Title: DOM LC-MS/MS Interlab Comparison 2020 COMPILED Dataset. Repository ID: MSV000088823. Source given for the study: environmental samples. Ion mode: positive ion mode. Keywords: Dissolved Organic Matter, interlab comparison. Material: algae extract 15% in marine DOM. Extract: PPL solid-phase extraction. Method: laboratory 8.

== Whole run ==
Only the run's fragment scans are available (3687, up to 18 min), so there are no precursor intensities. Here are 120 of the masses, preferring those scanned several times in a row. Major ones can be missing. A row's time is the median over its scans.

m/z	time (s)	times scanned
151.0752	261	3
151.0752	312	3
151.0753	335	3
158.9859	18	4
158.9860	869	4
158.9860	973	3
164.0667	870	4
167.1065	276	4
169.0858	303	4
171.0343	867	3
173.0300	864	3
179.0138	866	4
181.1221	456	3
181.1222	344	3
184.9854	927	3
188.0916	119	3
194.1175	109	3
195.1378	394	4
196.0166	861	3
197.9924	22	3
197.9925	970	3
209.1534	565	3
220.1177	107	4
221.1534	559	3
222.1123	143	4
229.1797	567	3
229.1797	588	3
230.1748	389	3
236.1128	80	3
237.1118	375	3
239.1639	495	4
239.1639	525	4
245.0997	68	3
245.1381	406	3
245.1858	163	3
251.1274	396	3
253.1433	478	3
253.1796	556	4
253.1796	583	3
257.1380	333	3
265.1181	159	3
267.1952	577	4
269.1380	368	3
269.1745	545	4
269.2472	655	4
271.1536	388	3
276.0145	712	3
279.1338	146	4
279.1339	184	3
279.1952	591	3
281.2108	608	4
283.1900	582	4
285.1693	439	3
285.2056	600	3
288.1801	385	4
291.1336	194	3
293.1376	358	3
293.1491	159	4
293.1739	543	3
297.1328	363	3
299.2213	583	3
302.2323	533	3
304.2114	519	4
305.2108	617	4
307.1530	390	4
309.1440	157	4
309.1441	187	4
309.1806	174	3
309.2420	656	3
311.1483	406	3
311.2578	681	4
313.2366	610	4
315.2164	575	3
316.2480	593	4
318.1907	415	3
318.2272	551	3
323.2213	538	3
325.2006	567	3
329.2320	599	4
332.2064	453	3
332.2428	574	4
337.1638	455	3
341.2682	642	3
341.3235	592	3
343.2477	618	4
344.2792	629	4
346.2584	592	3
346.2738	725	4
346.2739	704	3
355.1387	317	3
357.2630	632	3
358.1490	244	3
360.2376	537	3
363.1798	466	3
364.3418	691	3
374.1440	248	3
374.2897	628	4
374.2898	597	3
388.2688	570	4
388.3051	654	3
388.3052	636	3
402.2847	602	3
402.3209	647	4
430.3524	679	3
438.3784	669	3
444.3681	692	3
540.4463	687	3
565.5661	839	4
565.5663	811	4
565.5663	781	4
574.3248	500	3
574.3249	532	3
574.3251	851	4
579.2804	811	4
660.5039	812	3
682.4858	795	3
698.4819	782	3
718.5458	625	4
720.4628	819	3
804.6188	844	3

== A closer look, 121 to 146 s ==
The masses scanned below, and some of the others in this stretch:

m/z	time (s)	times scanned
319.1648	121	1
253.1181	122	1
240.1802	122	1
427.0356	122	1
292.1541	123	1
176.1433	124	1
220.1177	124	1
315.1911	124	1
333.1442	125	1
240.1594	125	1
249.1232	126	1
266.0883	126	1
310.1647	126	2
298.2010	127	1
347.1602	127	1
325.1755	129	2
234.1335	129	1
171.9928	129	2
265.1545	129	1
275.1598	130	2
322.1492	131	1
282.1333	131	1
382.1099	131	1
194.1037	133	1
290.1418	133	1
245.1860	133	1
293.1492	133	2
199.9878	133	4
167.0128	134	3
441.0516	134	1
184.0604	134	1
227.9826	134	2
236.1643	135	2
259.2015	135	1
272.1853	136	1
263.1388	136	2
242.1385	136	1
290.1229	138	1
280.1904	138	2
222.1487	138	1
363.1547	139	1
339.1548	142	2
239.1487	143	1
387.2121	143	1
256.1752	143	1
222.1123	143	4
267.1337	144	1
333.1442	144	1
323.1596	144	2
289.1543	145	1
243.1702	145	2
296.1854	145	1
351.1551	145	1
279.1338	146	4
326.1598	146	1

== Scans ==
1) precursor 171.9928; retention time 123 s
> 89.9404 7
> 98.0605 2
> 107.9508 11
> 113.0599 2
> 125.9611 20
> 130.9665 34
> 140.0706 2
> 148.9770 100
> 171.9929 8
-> Likely inorganic or metal-containing ion. Confidence 0.80.

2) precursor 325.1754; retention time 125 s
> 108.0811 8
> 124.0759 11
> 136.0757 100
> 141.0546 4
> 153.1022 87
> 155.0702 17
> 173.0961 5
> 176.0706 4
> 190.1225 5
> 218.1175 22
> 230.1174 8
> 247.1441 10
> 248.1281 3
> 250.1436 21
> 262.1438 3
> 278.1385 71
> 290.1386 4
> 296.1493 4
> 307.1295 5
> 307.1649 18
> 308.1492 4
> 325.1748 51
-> The ion is C16H25N2O5+. Confidence 0.98.
Peak formulas, by exact mass: 325.1748: C16H25N2O5+ (precursor); 308.1492: C16H22NO5+ (loss of NH3); 307.1649: C16H23N2O4+ (loss of H2O); 290.1386: C16H20NO4+ (loss of H2O + NH3); 278.1385: C15H20NO4+ (loss of CH5NO); 250.1436: C14H20NO3+ (loss of C2H5NO2); 247.1441: C14H19N2O2+ (loss of C2H6O3); 230.1174: C14H16NO2+; 218.1175: C13H16NO2+; 190.1225: C12H16NO+; 173.0961: C12H13O+; 155.0702: C8H11O3+; 153.1022: C8H13N2O+; 141.0546: C7H9O3+; 136.0757: C8H10NO+; 124.0759: C7H10NO+; 108.0811: C7H10N+

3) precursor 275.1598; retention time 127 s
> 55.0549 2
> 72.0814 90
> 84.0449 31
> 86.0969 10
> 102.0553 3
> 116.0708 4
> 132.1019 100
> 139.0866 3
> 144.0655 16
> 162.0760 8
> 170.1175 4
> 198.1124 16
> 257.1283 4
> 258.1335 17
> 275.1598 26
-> C12H23N2O5+; most likely C12H22N2O5 as [M+H]+. No structure assigned. Confidence 0.99. Class: Carboxylic acids and derivatives.
Candidates for C12H22N2O5 [M+H]+, with the chance of each: COC(=O)C(N)CCC(=O)NC(C(=O)OC)C(C)C (in silico) (0.14); other (0.86)
Peak formulas, by exact mass: 275.1598: C12H23N2O5+ (precursor); 258.1335: C12H20NO5+ (loss of NH3); 198.1124: C10H16NO3+ (loss of C2H7NO2); 170.1175: C9H16NO2+; 162.0760: C6H12NO4+; 144.0655: C6H10NO3+; 132.1019: C6H14NO2+; 116.0708: C5H10NO2+; 86.0969: C5H12N+; 84.0449: C4H6NO+; 72.0814: C4H10N+

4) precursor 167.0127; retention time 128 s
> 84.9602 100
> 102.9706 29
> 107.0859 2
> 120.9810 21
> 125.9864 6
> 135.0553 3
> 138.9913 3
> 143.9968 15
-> Likely inorganic or metal-containing ion. Confidence 0.80.

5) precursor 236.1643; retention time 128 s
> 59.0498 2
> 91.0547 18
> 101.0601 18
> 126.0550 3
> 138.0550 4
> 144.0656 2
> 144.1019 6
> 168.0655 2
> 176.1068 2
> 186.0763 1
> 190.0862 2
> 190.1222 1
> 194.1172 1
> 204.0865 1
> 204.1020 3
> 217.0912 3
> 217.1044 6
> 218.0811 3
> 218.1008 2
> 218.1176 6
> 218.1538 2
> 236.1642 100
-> The ion is C14H22NO2+. Confidence 0.99.
Candidates, with the chance of each: benzyl-(4-methoxy-4-oxobutyl)-dimethylazanium, COC(=O)CCC[N+](C)(C)Cc1ccccc1 as [M]+ (0.24); 5-(1-phenylpropan-2-ylamino)pentanoic acid, CC(Cc1ccccc1)NCCCCC(=O)O as [M+H]+ (0.05); other (0.71)
Peak formulas, by exact mass: 236.1642: C14H22NO2+ (precursor); 218.1538: C14H20NO+ (loss of H2O); 194.1172: C11H16NO2+ (loss of C3H6); 190.1222: C12H16NO+ (loss of C2H6O); 176.1068: C11H14NO+ (loss of C3H8O); 144.1019: C7H14NO2+ (loss of C7H8); 138.0550: C7H8NO2+ (loss of C7H14); 126.0550: C6H8NO2+; 101.0601: C5H9O2+; 91.0547: C7H7+; 59.0498: C3H7O+

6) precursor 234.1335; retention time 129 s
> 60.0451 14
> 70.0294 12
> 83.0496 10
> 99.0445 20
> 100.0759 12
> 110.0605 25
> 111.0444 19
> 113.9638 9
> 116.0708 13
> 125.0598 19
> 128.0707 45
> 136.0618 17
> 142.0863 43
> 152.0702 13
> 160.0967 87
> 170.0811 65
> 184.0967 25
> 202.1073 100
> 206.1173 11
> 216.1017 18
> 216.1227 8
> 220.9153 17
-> C10H20NO5+; most likely C10H19NO5 as [M+H]+. No structure assigned. Confidence 0.83.
Peak formulas, by exact mass: 216.1227: C10H18NO4+ (loss of H2O); 202.1073: C9H16NO4+ (loss of CH4O); 184.0967: C9H14NO3+; 170.0811: C8H12NO3+; 160.0967: C7H14NO3+ (loss of C3H6O2); 152.0702: C8H10NO2+; 142.0863: C7H12NO2+ (loss of C3H8O3); 128.0707: C6H10NO2+; 125.0598: C7H9O2+; 116.0708: C5H10NO2+; 111.0444: C6H7O2+; 110.0605: C6H8NO+; 100.0759: C5H10NO+; 99.0445: C5H7O2+; 83.0496: C5H7O+; 70.0294: C3H4NO+; 60.0451: C2H6NO+

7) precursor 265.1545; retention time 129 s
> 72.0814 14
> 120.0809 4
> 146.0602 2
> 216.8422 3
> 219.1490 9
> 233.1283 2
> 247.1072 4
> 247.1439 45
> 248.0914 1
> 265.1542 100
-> The ion is C14H21N2O3+. Confidence 1.00.
Candidates for C14H20N2O3 [M+H]+, with the chance of each: CC(C)C(NC(=O)CNCc1ccccc1)C(=O)O (0.05); Phenylalanylvaline, CC(C)C(NC(=O)C(N)Cc1ccccc1)C(=O)O (0.04); Valylphenylalanine, CC(C)C(N)C(=O)NC(Cc1ccccc1)C(=O)O (0.04); other (0.87)
Peak formulas, by exact mass: 265.1542: C14H21N2O3+ (precursor); 247.1439: C14H19N2O2+ (loss of H2O); 233.1283: C13H17N2O2+ (loss of CH4O); 219.1490: C13H19N2O+ (loss of CH2O2); 120.0809: C8H10N+; 72.0814: C4H10N+

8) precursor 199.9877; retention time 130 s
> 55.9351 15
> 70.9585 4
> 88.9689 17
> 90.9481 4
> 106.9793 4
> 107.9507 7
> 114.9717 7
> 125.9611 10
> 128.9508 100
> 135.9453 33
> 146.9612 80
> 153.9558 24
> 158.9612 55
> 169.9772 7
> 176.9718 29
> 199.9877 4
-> Likely inorganic or metal-containing ion. Confidence 0.80.

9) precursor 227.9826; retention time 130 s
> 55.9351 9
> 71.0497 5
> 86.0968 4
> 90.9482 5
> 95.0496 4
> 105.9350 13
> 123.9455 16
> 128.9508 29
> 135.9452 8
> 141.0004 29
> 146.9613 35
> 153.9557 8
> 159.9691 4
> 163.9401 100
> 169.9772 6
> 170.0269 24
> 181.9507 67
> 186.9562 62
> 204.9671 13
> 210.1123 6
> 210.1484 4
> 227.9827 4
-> Likely inorganic or metal-containing ion. Confidence 0.80.

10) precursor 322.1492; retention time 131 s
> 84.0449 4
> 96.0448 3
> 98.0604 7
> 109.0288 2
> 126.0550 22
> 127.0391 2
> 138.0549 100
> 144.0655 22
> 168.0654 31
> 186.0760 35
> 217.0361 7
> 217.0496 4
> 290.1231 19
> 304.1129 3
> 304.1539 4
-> C13H24NO8+; most likely C13H23NO8 as [M+H]+. No structure assigned. Confidence 0.98. Class: Organooxygen compounds.
Peak formulas, by exact mass: 290.1231: C12H20NO7+ (loss of CH4O); 186.0760: C8H12NO4+; 168.0654: C8H10NO3+; 144.0655: C6H10NO3+; 138.0549: C7H8NO2+; 126.0550: C6H8NO2+; 98.0604: C5H8NO+; 84.0449: C4H6NO+

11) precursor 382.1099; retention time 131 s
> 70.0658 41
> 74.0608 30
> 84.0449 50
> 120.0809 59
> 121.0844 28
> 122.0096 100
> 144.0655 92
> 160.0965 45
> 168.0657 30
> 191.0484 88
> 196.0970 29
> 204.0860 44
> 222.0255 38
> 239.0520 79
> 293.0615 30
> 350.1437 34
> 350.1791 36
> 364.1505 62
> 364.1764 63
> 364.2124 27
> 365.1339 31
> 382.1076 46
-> Fragments with one fitting formula: 168.0657 C8H10NO3+, 144.0655 C6H10NO3+, 120.0809 C8H10N+, 84.0449 C4H6NO+.

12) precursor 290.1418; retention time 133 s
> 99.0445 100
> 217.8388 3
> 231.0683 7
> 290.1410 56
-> The ion is C13H24NO4S+. Confidence 0.95.
Peak formulas, by exact mass: 290.1410: C13H24NO4S+ (precursor); 231.0683: C10H15O4S+ (loss of C3H9N); 99.0445: C5H7O2+

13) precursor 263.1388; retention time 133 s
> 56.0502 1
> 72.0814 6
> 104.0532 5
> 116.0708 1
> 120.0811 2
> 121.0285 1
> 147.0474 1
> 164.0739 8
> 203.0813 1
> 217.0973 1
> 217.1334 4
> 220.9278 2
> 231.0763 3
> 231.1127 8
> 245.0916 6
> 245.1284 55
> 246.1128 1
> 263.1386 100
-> The ion is C14H19N2O3+. Confidence 1.00.
Peak formulas, by exact mass: 263.1386: C14H19N2O3+ (precursor); 245.1284: C14H17N2O2+ (loss of H2O); 231.1127: C13H15N2O2+ (loss of CH4O); 217.1334: C13H17N2O+ (loss of CH2O2); 72.0814: C4H10N+

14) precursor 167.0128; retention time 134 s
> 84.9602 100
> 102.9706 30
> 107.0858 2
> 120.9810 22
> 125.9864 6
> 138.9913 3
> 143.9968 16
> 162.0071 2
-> Likely inorganic or metal-containing ion. Confidence 0.80.

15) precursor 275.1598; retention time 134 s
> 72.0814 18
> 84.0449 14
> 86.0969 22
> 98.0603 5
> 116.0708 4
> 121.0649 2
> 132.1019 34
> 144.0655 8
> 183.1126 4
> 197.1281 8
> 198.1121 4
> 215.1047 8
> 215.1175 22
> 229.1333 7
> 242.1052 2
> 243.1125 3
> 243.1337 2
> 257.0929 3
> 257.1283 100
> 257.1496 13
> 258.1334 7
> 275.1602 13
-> C12H23N2O5+; most likely C12H22N2O5 as [M+H]+. No structure assigned.

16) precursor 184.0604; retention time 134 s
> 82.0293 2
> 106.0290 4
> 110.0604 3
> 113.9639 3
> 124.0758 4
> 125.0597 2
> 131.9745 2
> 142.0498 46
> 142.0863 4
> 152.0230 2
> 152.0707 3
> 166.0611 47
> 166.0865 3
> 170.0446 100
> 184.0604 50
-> C8H10NO4+; most likely C8H9NO4 as [M+H]+. No structure assigned. Confidence 0.95. Class: Pyridines and derivatives.
Candidates for C8H9NO4 [M+H]+, with the chance of each: methyl 5-(dihydroxymethyl)pyridine-2-carboxylate, COC(=O)c1ccc(C(O)O)cn1 (0.12); other (0.88)
Peak formulas, by exact mass: 184.0604: C8H10NO4+ (precursor); 170.0446: C7H8NO4+ (loss of CH2); 142.0498: C6H8NO3+ (loss of C2H2O)

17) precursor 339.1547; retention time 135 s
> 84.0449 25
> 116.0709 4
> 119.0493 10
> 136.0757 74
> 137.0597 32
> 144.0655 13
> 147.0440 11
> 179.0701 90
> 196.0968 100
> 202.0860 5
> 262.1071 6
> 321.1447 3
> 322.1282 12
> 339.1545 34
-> The ion is C16H23N2O6+. Confidence 1.00. Class: Carboxylic acids and derivatives.
Peak formulas, by exact mass: 339.1545: C16H23N2O6+ (precursor); 322.1282: C16H20NO6+ (loss of NH3); 262.1071: C14H16NO4+ (loss of C2H7NO2); 202.0860: C12H12NO2+; 196.0968: C10H14NO3+; 179.0701: C10H11O3+; 147.0440: C9H7O2+; 144.0655: C6H10NO3+; 137.0597: C8H9O2+; 136.0757: C8H10NO+; 119.0493: C8H7O+; 84.0449: C4H6NO+

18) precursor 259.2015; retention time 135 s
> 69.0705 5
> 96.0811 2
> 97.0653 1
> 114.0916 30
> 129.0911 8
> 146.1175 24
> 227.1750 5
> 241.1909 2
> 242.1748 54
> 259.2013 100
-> C13H27N2O3+; most likely C13H26N2O3 as [M+H]+. No structure assigned. Confidence 0.99. Class: Fatty Acyls.
Candidates for C13H26N2O3 [M+H]+, with the chance of each: methyl 6-(6-aminohexanoylamino)hexanoate, COC(=O)CCCCCNC(=O)CCCCCN (in silico) (0.21); other (0.79)
Peak formulas, by exact mass: 259.2013: C13H27N2O3+ (precursor); 242.1748: C13H24NO3+ (loss of NH3); 227.1750: C12H23N2O2+ (loss of CH4O); 146.1175: C7H16NO2+; 129.0911: C7H13O2+; 114.0916: C6H12NO+; 69.0705: C5H9+

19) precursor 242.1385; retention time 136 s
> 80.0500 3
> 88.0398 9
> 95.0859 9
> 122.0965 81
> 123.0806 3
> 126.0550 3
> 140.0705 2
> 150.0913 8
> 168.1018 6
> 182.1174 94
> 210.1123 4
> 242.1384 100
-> The ion is C12H20NO4+. Confidence 1.00. Class: Carboxylic acids and derivatives.
Peak formulas, by exact mass: 242.1384: C12H20NO4+ (precursor); 210.1123: C11H16NO3+ (loss of CH4O); 182.1174: C10H16NO2+ (loss of C2H4O2); 168.1018: C9H14NO2+ (loss of C3H6O2); 150.0913: C9H12NO+ (loss of C3H8O3); 122.0965: C8H12N+; 95.0859: C7H11+; 88.0398: C3H6NO2+

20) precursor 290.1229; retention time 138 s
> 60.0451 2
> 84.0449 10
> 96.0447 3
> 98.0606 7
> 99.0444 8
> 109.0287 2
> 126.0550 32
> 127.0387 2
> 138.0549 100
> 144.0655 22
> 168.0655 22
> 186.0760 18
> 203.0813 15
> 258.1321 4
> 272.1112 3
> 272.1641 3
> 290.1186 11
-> The ion is C12H20NO7+. Confidence 1.00. Class: Organooxygen compounds.
Candidates for C12H19NO7 [M+H]+, with the chance of each: C=C(C)C(=O)OC1OC(CO)C(O)C(O)C1NC(C)=O (0.13); CC(=O)N(C(=O)C1CC1)C1C(O)OC(CO)C(O)C1O (in silico) (0.04); C=C(C)C(=O)OCC1OC(O)C(NC(C)=O)C(O)C1O (0.03); other (0.80)
Peak formulas, by exact mass: 186.0760: C8H12NO4+; 168.0655: C8H10NO3+; 144.0655: C6H10NO3+; 138.0549: C7H8NO2+; 126.0550: C6H8NO2+; 99.0444: C5H7O2+; 98.0606: C5H8NO+; 84.0449: C4H6NO+

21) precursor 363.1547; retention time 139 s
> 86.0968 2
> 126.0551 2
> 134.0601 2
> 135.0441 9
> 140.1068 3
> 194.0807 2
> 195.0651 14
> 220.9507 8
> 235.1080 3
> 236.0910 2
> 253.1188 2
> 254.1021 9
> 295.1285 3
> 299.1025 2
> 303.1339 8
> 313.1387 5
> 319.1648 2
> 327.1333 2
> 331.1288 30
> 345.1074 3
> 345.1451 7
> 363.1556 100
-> The ion is C18H23N2O6+. Confidence 0.97.
Peak formulas, by exact mass: 363.1556: C18H23N2O6+ (precursor); 345.1451: C18H21N2O5+ (loss of H2O); 331.1288: C17H19N2O5+ (loss of CH4O); 319.1648: C17H23N2O4+ (loss of CO2); 303.1339: C16H19N2O4+ (loss of C2H4O2); 299.1025: C16H15N2O4+; 295.1285: C14H19N2O5+ (loss of C4H4O); 254.1021: C12H16NO5+; 253.1188: C12H17N2O4+; 235.1080: C12H15N2O3+; 195.0651: C10H11O4+; 194.0807: C10H12NO3+; 140.1068: C8H14NO+; 135.0441: C8H7O2+; 134.0601: C8H8NO+; 126.0551: C6H8NO2+; 86.0968: C5H12N+

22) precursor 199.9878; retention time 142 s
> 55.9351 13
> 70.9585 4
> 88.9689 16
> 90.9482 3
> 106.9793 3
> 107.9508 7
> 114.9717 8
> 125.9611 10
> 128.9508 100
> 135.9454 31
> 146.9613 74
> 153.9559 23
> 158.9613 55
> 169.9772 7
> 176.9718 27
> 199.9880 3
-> Likely inorganic or metal-containing ion. Confidence 0.80.

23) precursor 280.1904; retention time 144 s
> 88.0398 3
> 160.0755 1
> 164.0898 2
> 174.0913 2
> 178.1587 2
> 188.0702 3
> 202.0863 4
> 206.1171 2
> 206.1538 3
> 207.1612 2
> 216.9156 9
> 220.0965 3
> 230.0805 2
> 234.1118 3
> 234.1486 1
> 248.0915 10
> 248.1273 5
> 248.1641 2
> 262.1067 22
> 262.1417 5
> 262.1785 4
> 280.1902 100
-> Probably not a sample metabolite as such: calcium adduct ion, CaC10H30N3O3+. Confidence 0.55.

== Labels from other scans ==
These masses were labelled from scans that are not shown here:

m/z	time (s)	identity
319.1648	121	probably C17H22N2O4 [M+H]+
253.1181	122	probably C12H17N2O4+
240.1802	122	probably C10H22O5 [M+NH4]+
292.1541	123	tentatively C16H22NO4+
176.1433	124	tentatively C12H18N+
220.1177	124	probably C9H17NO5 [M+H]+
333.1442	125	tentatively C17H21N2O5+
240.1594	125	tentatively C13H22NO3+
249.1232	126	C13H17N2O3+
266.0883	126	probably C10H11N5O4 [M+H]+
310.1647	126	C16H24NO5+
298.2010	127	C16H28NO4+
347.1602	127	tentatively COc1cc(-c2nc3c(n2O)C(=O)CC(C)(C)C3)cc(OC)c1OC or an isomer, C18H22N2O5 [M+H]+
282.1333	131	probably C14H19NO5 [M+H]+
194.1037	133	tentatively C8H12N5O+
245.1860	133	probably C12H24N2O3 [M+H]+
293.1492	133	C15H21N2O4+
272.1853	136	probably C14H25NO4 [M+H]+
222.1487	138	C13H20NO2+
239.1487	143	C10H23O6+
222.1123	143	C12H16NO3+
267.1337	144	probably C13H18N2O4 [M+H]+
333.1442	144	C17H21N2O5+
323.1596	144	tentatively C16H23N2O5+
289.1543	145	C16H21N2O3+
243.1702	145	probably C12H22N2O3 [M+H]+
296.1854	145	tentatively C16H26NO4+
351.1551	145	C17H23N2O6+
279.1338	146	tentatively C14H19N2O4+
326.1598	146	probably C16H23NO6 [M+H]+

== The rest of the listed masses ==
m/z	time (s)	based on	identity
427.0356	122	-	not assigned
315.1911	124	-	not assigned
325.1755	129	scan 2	C16H25N2O5+
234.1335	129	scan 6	probably C10H19NO5 [M+H]+
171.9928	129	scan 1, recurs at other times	probably an inorganic or metal-containing ion (perhaps background, or a peak's tail)
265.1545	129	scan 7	C14H21N2O3+
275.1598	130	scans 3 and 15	probably C12H22N2O5 [M+H]+
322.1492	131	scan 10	probably C13H23NO8 [M+H]+
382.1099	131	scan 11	not assigned
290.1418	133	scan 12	C13H24NO4S+
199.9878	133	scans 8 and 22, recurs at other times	probably an inorganic or metal-containing ion (perhaps background, or a peak's tail)
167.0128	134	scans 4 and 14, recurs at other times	probably an inorganic or metal-containing ion (perhaps background, or a peak's tail)
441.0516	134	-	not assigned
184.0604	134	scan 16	probably C8H9NO4 [M+H]+
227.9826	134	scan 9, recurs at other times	probably an inorganic or metal-containing ion (perhaps background, or a peak's tail)
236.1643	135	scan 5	C14H22NO2+
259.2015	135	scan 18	probably C13H26N2O3 [M+H]+
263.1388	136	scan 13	C14H19N2O3+
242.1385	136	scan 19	C12H20NO4+
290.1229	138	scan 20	C12H20NO7+
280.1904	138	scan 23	probably a calcium adduct ion
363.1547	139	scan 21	C18H23N2O6+
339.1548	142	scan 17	C16H23N2O6+
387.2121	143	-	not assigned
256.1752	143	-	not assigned